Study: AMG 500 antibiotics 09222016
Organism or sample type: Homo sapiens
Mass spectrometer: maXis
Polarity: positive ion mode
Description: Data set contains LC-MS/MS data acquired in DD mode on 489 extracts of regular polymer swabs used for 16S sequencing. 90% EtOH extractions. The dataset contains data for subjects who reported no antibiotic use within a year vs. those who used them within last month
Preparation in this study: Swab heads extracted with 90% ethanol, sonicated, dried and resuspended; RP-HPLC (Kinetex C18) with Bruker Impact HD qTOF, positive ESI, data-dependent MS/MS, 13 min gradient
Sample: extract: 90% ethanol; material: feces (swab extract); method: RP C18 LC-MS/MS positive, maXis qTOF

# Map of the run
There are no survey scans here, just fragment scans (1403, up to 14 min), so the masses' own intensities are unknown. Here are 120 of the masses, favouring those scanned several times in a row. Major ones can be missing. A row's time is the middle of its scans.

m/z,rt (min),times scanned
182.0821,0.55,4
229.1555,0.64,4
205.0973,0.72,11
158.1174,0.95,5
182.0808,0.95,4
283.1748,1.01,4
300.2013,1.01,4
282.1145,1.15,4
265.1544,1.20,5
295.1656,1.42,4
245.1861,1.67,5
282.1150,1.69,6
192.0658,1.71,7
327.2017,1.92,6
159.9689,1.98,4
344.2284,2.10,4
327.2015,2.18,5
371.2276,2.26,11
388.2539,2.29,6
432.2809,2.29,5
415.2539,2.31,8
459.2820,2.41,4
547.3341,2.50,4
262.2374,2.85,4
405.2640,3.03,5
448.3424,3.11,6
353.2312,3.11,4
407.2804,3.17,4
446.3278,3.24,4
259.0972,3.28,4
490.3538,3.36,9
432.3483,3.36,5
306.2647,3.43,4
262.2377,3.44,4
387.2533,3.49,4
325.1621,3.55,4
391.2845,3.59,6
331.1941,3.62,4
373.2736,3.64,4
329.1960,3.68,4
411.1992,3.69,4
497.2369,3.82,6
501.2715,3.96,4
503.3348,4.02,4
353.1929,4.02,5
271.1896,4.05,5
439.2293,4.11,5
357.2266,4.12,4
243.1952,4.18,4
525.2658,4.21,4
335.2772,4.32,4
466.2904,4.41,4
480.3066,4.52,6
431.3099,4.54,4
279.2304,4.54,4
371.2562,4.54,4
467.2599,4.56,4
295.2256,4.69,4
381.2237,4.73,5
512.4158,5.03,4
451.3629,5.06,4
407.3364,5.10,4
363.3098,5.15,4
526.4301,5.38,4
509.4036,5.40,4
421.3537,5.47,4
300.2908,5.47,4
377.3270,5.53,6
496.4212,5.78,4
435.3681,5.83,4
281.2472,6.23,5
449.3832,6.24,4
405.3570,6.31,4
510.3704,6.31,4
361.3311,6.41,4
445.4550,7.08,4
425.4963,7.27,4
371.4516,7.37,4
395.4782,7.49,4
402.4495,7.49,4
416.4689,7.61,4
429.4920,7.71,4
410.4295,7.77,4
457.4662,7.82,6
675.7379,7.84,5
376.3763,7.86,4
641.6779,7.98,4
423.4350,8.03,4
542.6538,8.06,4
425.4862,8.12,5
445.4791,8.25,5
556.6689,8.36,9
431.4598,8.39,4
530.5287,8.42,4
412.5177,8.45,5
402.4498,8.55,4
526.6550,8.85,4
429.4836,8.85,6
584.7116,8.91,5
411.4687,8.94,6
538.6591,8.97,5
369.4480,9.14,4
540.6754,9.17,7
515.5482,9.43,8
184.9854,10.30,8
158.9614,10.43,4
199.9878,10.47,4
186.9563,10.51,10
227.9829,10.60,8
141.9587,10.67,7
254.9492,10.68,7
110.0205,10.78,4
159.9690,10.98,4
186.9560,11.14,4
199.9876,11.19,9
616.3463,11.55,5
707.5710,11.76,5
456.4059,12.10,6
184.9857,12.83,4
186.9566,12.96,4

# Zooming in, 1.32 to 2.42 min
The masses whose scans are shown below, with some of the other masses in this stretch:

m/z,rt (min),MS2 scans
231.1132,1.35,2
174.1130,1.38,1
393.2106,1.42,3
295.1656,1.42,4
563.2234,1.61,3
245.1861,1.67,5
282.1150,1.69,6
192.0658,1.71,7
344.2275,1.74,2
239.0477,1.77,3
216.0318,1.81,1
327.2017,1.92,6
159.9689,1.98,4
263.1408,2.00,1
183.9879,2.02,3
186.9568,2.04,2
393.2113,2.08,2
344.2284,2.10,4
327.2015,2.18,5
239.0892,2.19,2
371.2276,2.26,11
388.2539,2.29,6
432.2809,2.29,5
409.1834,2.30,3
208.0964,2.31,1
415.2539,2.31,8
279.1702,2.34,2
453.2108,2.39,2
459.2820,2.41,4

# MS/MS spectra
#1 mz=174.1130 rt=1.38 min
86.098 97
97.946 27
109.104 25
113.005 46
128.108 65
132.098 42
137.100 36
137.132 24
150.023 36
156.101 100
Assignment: Ion C8H16NO3+, likely [M+H]+ of C8H15NO3; structure open.

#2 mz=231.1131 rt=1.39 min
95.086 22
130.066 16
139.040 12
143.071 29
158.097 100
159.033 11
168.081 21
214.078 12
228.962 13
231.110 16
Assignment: Ion C13H15N2O2+, likely [M+H]+ of C13H14N2O2; structure open.
Assigned peaks: 95.086: C7H11+; 130.066: C9H8N+; 158.097: C11H12N+ (C2H3NO2 lost); 168.081: C12H10N+ (CH5NO2 lost)
Candidates for C13H14N2O2 [M+H]+, with the chance of each: Tetrahydroharman-3-carboxylic acid, CC1NC(C(=O)O)Cc2c1[nH]c1ccccc21 36%; something else 64%

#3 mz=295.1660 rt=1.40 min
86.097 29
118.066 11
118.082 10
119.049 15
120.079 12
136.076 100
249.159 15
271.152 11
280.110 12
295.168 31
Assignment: Tentatively H-Tyr-Ile-OH, CCC(C)C(NC(=O)C(N)Cc1ccc(O)cc1)C(=O)O or a related isomer (C15H22N2O4, [M+H]+). Class: Carboxylic acids and derivatives.
Assigned peaks: 86.097: C5H12N+; 119.049: C8H7O+; 136.076: C8H10NO+; 249.159: C14H21N2O2+ (CH2O2 lost); 295.168: C15H23N2O4+ precursor

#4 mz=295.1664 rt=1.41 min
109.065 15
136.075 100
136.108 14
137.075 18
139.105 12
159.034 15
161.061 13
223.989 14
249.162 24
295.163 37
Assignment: Ion formula probably C15H23N2O4+.

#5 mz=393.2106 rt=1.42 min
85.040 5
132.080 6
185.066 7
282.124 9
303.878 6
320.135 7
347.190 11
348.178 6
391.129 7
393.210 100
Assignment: Ion formula probably C16H34NaO9+. This ion alone may not settle the call.

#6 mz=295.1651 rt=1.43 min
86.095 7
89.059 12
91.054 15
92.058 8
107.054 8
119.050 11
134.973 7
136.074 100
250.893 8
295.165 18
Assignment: Tentatively H-Tyr-Leu-OH, CC(C)CC(NC(=O)C(N)Cc1ccc(O)cc1)C(=O)O or a related isomer (C15H22N2O4, [M+H]+). Class: Carboxylic acids and derivatives.
Assigned peaks: 86.095: C5H12N+; 91.054: C7H7+; 295.165: C15H23N2O4+ precursor

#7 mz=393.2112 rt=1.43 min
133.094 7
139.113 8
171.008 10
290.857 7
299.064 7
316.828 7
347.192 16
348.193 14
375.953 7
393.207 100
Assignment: Ion formula probably C16H34NaO9+. This ion alone may not settle the call.

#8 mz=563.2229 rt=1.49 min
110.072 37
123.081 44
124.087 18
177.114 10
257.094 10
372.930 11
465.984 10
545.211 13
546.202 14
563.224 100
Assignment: Neutral losses: H2O to 545.211. Fragments with one fitting formula: 123.081 C8H11O+.

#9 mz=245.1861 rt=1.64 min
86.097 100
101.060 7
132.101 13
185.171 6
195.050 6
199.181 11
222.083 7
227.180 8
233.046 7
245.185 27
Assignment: Ion C12H25N2O3+, likely [M+H]+ of C12H24N2O3; structure open. Class: Carboxylic acids and derivatives.
Assigned peaks: 86.097: C5H12N+; 101.060: C5H9O2+; 132.101: C6H14NO2+; 199.181: C11H23N2O+ (CH2O2 lost); 245.185: C12H25N2O3+ precursor
Candidates for C12H24N2O3 [M+H]+, with the chance of each: Leucylleucine, CC(C)CC(N)C(=O)NC(CC(C)C)C(=O)O 11%; H-Leu-Ile-OH, CCC(C)C(NC(=O)C(N)CC(C)C)C(=O)O 8%; something else 81%

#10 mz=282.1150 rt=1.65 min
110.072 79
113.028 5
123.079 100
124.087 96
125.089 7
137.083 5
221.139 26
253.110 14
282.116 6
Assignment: Ranked ion formulas (unconfirmed): C14H20NO3S+ 0.36.

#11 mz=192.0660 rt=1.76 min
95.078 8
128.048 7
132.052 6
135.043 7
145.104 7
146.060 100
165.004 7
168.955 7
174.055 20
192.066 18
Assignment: [M+H]+ of C10H9NO3; best candidate, uncertain: (2-oxo-2,3-dihydro-1H-indol-3-yl)acetic acid, O=C(O)CC1C(O)=Nc2ccccc21. Class: Indoles and derivatives.
Assigned peaks: 128.048: C9H6N+ (CH2O2 + H2O lost); 135.043: C8H7O2+ (C2H3NO lost); 146.060: C9H8NO+ (CH2O2 lost); 174.055: C10H8NO2+ (H2O lost); 192.066: C10H10NO3+ precursor
Candidates for C10H9NO3 [M+H]+, with the chance of each: (2-oxo-2,3-dihydro-1H-indol-3-yl)acetic acid, O=C(O)CC1C(O)=Nc2ccccc21 58%; 4-hydroxy-1,2-dihydroquinoline-2-carboxylic acid, O=C(O)C1C=C(O)c2ccccc2N1 3%; something else 39%

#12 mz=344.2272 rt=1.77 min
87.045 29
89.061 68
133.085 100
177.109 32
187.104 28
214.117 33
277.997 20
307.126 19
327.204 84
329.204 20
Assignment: Likely heptaethylene glycol, OCCOCCOCCOCCOCCOCCOCCO (C14H30O8, [M+NH4]+). Much of the strong signal is not assigned to this ion.

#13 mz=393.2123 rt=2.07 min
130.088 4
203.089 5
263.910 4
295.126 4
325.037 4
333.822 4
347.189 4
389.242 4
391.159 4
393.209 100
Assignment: Ion formula probably C16H34NaO9+. This ion alone may not settle the call.

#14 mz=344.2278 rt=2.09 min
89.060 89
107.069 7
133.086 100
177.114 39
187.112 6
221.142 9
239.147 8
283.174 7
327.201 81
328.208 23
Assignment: Ion formula C14H34NO8+; adduct and structure open.
Assigned peaks: 89.060: C4H9O2+; 107.069: C4H11O3+; 133.086: C6H13O3+; 187.112: C13H15O+; 239.147: C10H23O6+; 283.174: C12H27O7+ (C2H7NO lost); 327.201: C14H31O8+ (NH3 lost)

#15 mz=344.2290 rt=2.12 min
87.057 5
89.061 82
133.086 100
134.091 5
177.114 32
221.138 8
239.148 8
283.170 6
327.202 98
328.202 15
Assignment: Ion formula C14H34NO8+; adduct and structure open. Class: Organooxygen compounds.
Assigned peaks: 89.061: C4H9O2+; 133.086: C6H13O3+; 239.148: C10H23O6+; 327.202: C14H31O8+ (NH3 lost)

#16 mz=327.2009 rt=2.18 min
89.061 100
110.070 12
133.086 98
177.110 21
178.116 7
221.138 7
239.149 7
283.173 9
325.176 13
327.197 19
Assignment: [M+H]+ of C14H30O8; best candidate, uncertain: heptaethylene glycol, OCCOCCOCCOCCOCCOCCOCCO. A better scan would help confirm this.
Assigned peaks: 89.061: C4H9O2+; 133.086: C6H13O3+; 221.138: C10H21O5+; 239.149: C10H23O6+ (C4H8O2 lost); 283.173: C12H27O7+ (C2H4O lost)
Candidates for C14H30O8 [M+H]+, with the chance of each: heptaethylene glycol, OCCOCCOCCOCCOCCOCCOCCO 54%; something else 46%

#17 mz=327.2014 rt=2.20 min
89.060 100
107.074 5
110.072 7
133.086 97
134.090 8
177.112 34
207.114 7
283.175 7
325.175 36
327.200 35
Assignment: heptaethylene glycol, OCCOCCOCCOCCOCCOCCOCCO or a close isomer (C14H30O8, [M+H]+). Class: Organooxygen compounds.
Assigned peaks: 89.060: C4H9O2+; 133.086: C6H13O3+; 177.112: C8H17O4+; 283.175: C12H27O7+ (C2H4O lost); 327.200: C14H31O8+ precursor
Candidates for C14H30O8 [M+H]+, with the chance of each: heptaethylene glycol, OCCOCCOCCOCCOCCOCCOCCO 46%; something else 54%

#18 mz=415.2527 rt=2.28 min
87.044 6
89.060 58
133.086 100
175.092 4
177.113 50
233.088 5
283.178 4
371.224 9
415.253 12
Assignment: C18H38O10, [M+H]+: Nonaethylene glycol or an isomer (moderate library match). OCCOCCOCCOCCOCCOCCOCCOCCOCCO.
Assigned peaks: 87.044: C4H7O2+; 89.060: C4H9O2+; 133.086: C6H13O3+; 177.113: C8H17O4+; 415.253: C18H39O10+ precursor

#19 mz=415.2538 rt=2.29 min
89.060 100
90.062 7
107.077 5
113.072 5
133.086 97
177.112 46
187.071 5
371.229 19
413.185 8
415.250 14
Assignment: [M+H]+ of C18H38O10. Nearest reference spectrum Nonaethylene glycol, OCCOCCOCCOCCOCCOCCOCCOCCOCCO; the fit is partial, so an isomer is as likely.
Assigned peaks: 89.060: C4H9O2+; 133.086: C6H13O3+; 177.112: C8H17O4+; 371.229: C16H35O9+ (C2H4O lost); 415.250: C18H39O10+ precursor

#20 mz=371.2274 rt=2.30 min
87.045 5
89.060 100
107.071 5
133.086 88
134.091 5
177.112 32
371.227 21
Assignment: Ion formula C16H35O9+; adduct and structure open. Class: Organooxygen compounds.
Assigned peaks: 89.060: C4H9O2+; 107.071: C4H11O3+; 133.086: C6H13O3+; 177.112: C8H17O4+; 371.227: C16H35O9+ precursor

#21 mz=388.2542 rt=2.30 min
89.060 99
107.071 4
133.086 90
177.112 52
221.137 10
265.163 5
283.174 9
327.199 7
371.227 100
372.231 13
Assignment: Best structure, with high confidence: Octaethylene glycol, OCCOCCOCCOCCOCCOCCOCCOCCO (C16H34O9, [M+NH4]+). Class: Organooxygen compounds.
Assigned peaks: 89.060: C4H9O2+; 107.071: C4H11O3+; 133.086: C6H13O3+; 177.112: C8H17O4+; 283.174: C12H27O7+; 327.199: C14H31O8+ (C2H7NO lost); 371.227: C16H35O9+ (NH3 lost)
Candidates for C16H34O9 [M+NH4]+, with the chance of each: Octaethylene glycol, OCCOCCOCCOCCOCCOCCOCCOCCO 91%; something else 9%

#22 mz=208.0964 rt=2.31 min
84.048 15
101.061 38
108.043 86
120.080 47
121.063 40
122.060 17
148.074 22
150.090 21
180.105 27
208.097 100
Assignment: Ion C11H14NO3+, likely [M+H]+ of C11H13NO3; structure open.
Assigned peaks: 101.061: C5H9O2+; 108.043: C6H6NO+; 120.080: C8H10N+ (C3H4O3 lost); 122.060: C7H8NO+ (C4H6O2 lost); 150.090: C9H12NO+ (C2H2O2 lost); 208.097: C11H14NO3+ precursor

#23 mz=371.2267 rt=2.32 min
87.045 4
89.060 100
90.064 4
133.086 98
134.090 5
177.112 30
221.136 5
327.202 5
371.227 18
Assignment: Comes out with scan 21, and together they fit one molecule, C16H34O9, as [M+NH4]+ there and [M+H]+ here. That would make the ion C16H35O9+.
Assigned peaks: 87.045: C4H7O2+; 89.060: C4H9O2+; 133.086: C6H13O3+; 177.112: C8H17O4+; 327.202: C14H31O8+ (C2H4O lost); 371.227: C16H35O9+ precursor

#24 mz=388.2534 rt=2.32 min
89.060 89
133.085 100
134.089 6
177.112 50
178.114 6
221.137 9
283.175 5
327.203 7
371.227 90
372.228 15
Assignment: Best structure, with high confidence: Octaethylene glycol, OCCOCCOCCOCCOCCOCCOCCOCCO (C16H34O9, [M+NH4]+). Class: Organooxygen compounds.
Assigned peaks: 89.060: C4H9O2+; 133.085: C6H13O3+; 177.112: C8H17O4+; 283.175: C12H27O7+; 327.203: C14H31O8+ (C2H7NO lost); 371.227: C16H35O9+ (NH3 lost)
Candidates for C16H34O9 [M+NH4]+, with the chance of each: Octaethylene glycol, OCCOCCOCCOCCOCCOCCOCCOCCO 91%; something else 9%

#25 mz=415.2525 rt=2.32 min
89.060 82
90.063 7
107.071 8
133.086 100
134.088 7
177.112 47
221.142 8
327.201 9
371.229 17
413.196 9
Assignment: Formula C18H38O10, ion [M+H]+. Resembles Nonaethylene glycol (OCCOCCOCCOCCOCCOCCOCCOCCOCCO) but not peak for peak; possibly an isomer. Class: Organic oxygen compounds / Organooxygen compounds.
Assigned peaks: 89.060: C4H9O2+; 107.071: C4H11O3+; 133.086: C6H13O3+; 177.112: C8H17O4+; 327.201: C14H31O8+ (C4H8O2 lost); 371.229: C16H35O9+ (C2H4O lost)

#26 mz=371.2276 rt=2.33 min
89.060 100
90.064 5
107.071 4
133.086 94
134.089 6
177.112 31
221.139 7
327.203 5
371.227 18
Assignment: Comes out with scan 21, and the two masses fit one molecule, C16H34O9, as [M+NH4]+ there and [M+H]+ here. The ion is then C16H35O9+.
Assigned peaks: 89.060: C4H9O2+; 107.071: C4H11O3+; 133.086: C6H13O3+; 177.112: C8H17O4+; 221.139: C10H21O5+; 327.203: C14H31O8+ (C2H4O lost); 371.227: C16H35O9+ precursor

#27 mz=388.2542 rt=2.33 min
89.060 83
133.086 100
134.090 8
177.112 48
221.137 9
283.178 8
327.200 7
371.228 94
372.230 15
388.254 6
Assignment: Best structure, with high confidence: Octaethylene glycol, OCCOCCOCCOCCOCCOCCOCCOCCO (C16H34O9, [M+NH4]+).
Assigned peaks: 89.060: C4H9O2+; 133.086: C6H13O3+; 177.112: C8H17O4+; 327.200: C14H31O8+ (C2H7NO lost); 371.228: C16H35O9+ (NH3 lost); 388.254: C16H38NO9+ precursor
Candidates for C16H34O9 [M+NH4]+, with the chance of each: Octaethylene glycol, OCCOCCOCCOCCOCCOCCOCCOCCO 91%; something else 9%

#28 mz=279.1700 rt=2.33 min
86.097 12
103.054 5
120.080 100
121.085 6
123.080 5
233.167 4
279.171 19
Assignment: Tentatively H-Phe-Leu-OH, CC(C)CC(NC(=O)C(N)Cc1ccccc1)C(=O)O or a related isomer (C15H22N2O3, [M+H]+). Class: Carboxylic acids and derivatives.
Assigned peaks: 86.097: C5H12N+; 103.054: C8H7+; 120.080: C8H10N+; 123.080: C8H11O+; 279.171: C15H23N2O3+ precursor

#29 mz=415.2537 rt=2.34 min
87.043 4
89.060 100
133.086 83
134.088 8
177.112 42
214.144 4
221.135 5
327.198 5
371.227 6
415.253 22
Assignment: Tentative: Nonaethylene glycol (C18H38O10, [M+H]+), OCCOCCOCCOCCOCCOCCOCCOCCOCCO, or a close isomer. Belongs to Organic oxygen compounds > Organooxygen compounds.
Assigned peaks: 87.043: C4H7O2+; 89.060: C4H9O2+; 133.086: C6H13O3+; 177.112: C8H17O4+; 371.227: C16H35O9+ (C2H4O lost); 415.253: C18H39O10+ precursor

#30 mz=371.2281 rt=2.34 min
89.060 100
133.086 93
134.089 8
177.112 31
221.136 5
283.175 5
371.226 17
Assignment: Comes out with scan 21, and together they fit one molecule, C16H34O9, as [M+NH4]+ there and [M+H]+ here. The ion is then C16H35O9+.
Assigned peaks: 89.060: C4H9O2+; 133.086: C6H13O3+; 177.112: C8H17O4+; 221.136: C10H21O5+; 283.175: C12H27O7+ (C4H8O2 lost); 371.226: C16H35O9+ precursor

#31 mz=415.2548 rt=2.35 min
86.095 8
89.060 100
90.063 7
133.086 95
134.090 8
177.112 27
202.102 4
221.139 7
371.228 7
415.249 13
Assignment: Tentative: Nonaethylene glycol (C18H38O10, [M+H]+), OCCOCCOCCOCCOCCOCCOCCOCCOCCO, or a close isomer.
Assigned peaks: 89.060: C4H9O2+; 133.086: C6H13O3+; 177.112: C8H17O4+; 221.139: C10H21O5+; 371.228: C16H35O9+ (C2H4O lost); 415.249: C18H39O10+ precursor

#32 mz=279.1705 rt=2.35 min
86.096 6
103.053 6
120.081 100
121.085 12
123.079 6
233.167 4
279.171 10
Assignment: Ion C15H23N2O3+, likely [M+H]+ of C15H22N2O3; structure open. Class: Carboxylic acids and derivatives.
Assigned peaks: 86.096: C5H12N+; 103.053: C8H7+; 120.081: C8H10N+; 279.171: C15H23N2O3+ precursor
Candidates for C15H22N2O3 [M+H]+, with the chance of each: H-Phe-Leu-OH, CC(C)CC(NC(=O)C(N)Cc1ccccc1)C(=O)O 13%; H-Ile-Phe, CCC(C)C(N)C(=O)NC(Cc1ccccc1)C(=O)O 4%; Phenylalanylisoleucine, CCC(C)C(NC(=O)C(N)Cc1ccccc1)C(=O)O 4%; something else 79%

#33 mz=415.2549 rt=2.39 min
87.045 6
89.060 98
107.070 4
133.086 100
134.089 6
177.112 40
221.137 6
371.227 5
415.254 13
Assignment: C18H38O10, seen as [M+H]+. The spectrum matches Nonaethylene glycol, C(COCCO)OCCOCCOCCOCCOCCOCCOCCO (MSI level 2).
Assigned peaks: 87.045: C4H7O2+; 89.060: C4H9O2+; 107.070: C4H11O3+; 133.086: C6H13O3+; 177.112: C8H17O4+; 221.137: C10H21O5+; 371.227: C16H35O9+ (C2H4O lost); 415.254: C18H39O10+ precursor

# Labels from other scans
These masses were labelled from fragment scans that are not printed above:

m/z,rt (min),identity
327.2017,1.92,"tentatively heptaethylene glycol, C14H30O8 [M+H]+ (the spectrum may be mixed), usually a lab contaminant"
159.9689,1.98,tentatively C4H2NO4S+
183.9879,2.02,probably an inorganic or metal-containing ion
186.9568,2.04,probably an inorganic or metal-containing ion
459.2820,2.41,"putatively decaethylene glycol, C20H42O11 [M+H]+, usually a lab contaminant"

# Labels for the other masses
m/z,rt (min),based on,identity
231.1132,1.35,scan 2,probably C13H14N2O2 [M+H]+
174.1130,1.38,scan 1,probably C8H15NO3 [M+H]+
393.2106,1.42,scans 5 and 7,tentatively C16H34NaO9+
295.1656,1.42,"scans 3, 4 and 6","tentatively H-Tyr-Ile-OH or an isomer, C15H22N2O4 [M+H]+"
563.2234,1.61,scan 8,unknown
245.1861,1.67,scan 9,probably C12H24N2O3 [M+H]+
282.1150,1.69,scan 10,unknown
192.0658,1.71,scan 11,"tentatively (2-oxo-2,3-dihydro-1H-indol-3-yl)acetic acid, C10H9NO3 [M+H]+"
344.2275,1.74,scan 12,"likely heptaethylene glycol, C14H30O8 [M+NH4]+ (the spectrum may be mixed), usually a lab contaminant"
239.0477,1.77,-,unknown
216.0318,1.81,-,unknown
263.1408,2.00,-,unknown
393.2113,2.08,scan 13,tentatively C16H34NaO9+
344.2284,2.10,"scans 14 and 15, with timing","probably [M+NH4]+ of the molecule that gives 327.2015 (heptaethylene glycol or an isomer), usually a lab contaminant"
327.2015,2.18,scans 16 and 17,"heptaethylene glycol or an isomer, C14H30O8 [M+H]+, usually a lab contaminant"
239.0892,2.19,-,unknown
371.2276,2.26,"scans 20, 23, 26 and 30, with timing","probably [M+H]+ of the molecule that gives 388.2539 (Octaethylene glycol), usually a lab contaminant"
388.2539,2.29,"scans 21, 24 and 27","Octaethylene glycol, C16H34O9 [M+NH4]+, usually a lab contaminant"
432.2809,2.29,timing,"probably [M+NH4]+ of the molecule that gives 415.2539 (putatively Nonaethylene glycol), usually a lab contaminant"
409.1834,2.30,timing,"probably [M+K]+ of the molecule that gives 388.2539 (Octaethylene glycol), usually a lab contaminant"
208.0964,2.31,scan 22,probably C11H13NO3 [M+H]+
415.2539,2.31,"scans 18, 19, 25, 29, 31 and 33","putatively Nonaethylene glycol, C18H38O10 [M+H]+, usually a lab contaminant"
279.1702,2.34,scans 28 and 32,"tentatively H-Phe-Leu-OH or an isomer, C15H22N2O3 [M+H]+"
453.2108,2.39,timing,"probably [M+K]+ of the molecule that gives 415.2539 (putatively Nonaethylene glycol), usually a lab contaminant"

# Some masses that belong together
- At 2.18 min, 2 masses probably come from one molecule, heptaethylene glycol or an isomer (C14H30O8), usually a lab contaminant: 327.2015 [M+H]+ and 344.2284 [M+NH4]+.
- At 2.29 min, 3 masses probably come from one molecule, Octaethylene glycol (C16H34O9), usually a lab contaminant: 388.2539 [M+NH4]+, 371.2276 [M+H]+ and 409.1834 [M+K]+.
- At 2.31 min, 3 masses probably come from one molecule, putatively Nonaethylene glycol (C18H38O10), usually a lab contaminant: 415.2539 [M+H]+, 432.2809 [M+NH4]+ and 453.2108 [M+K]+.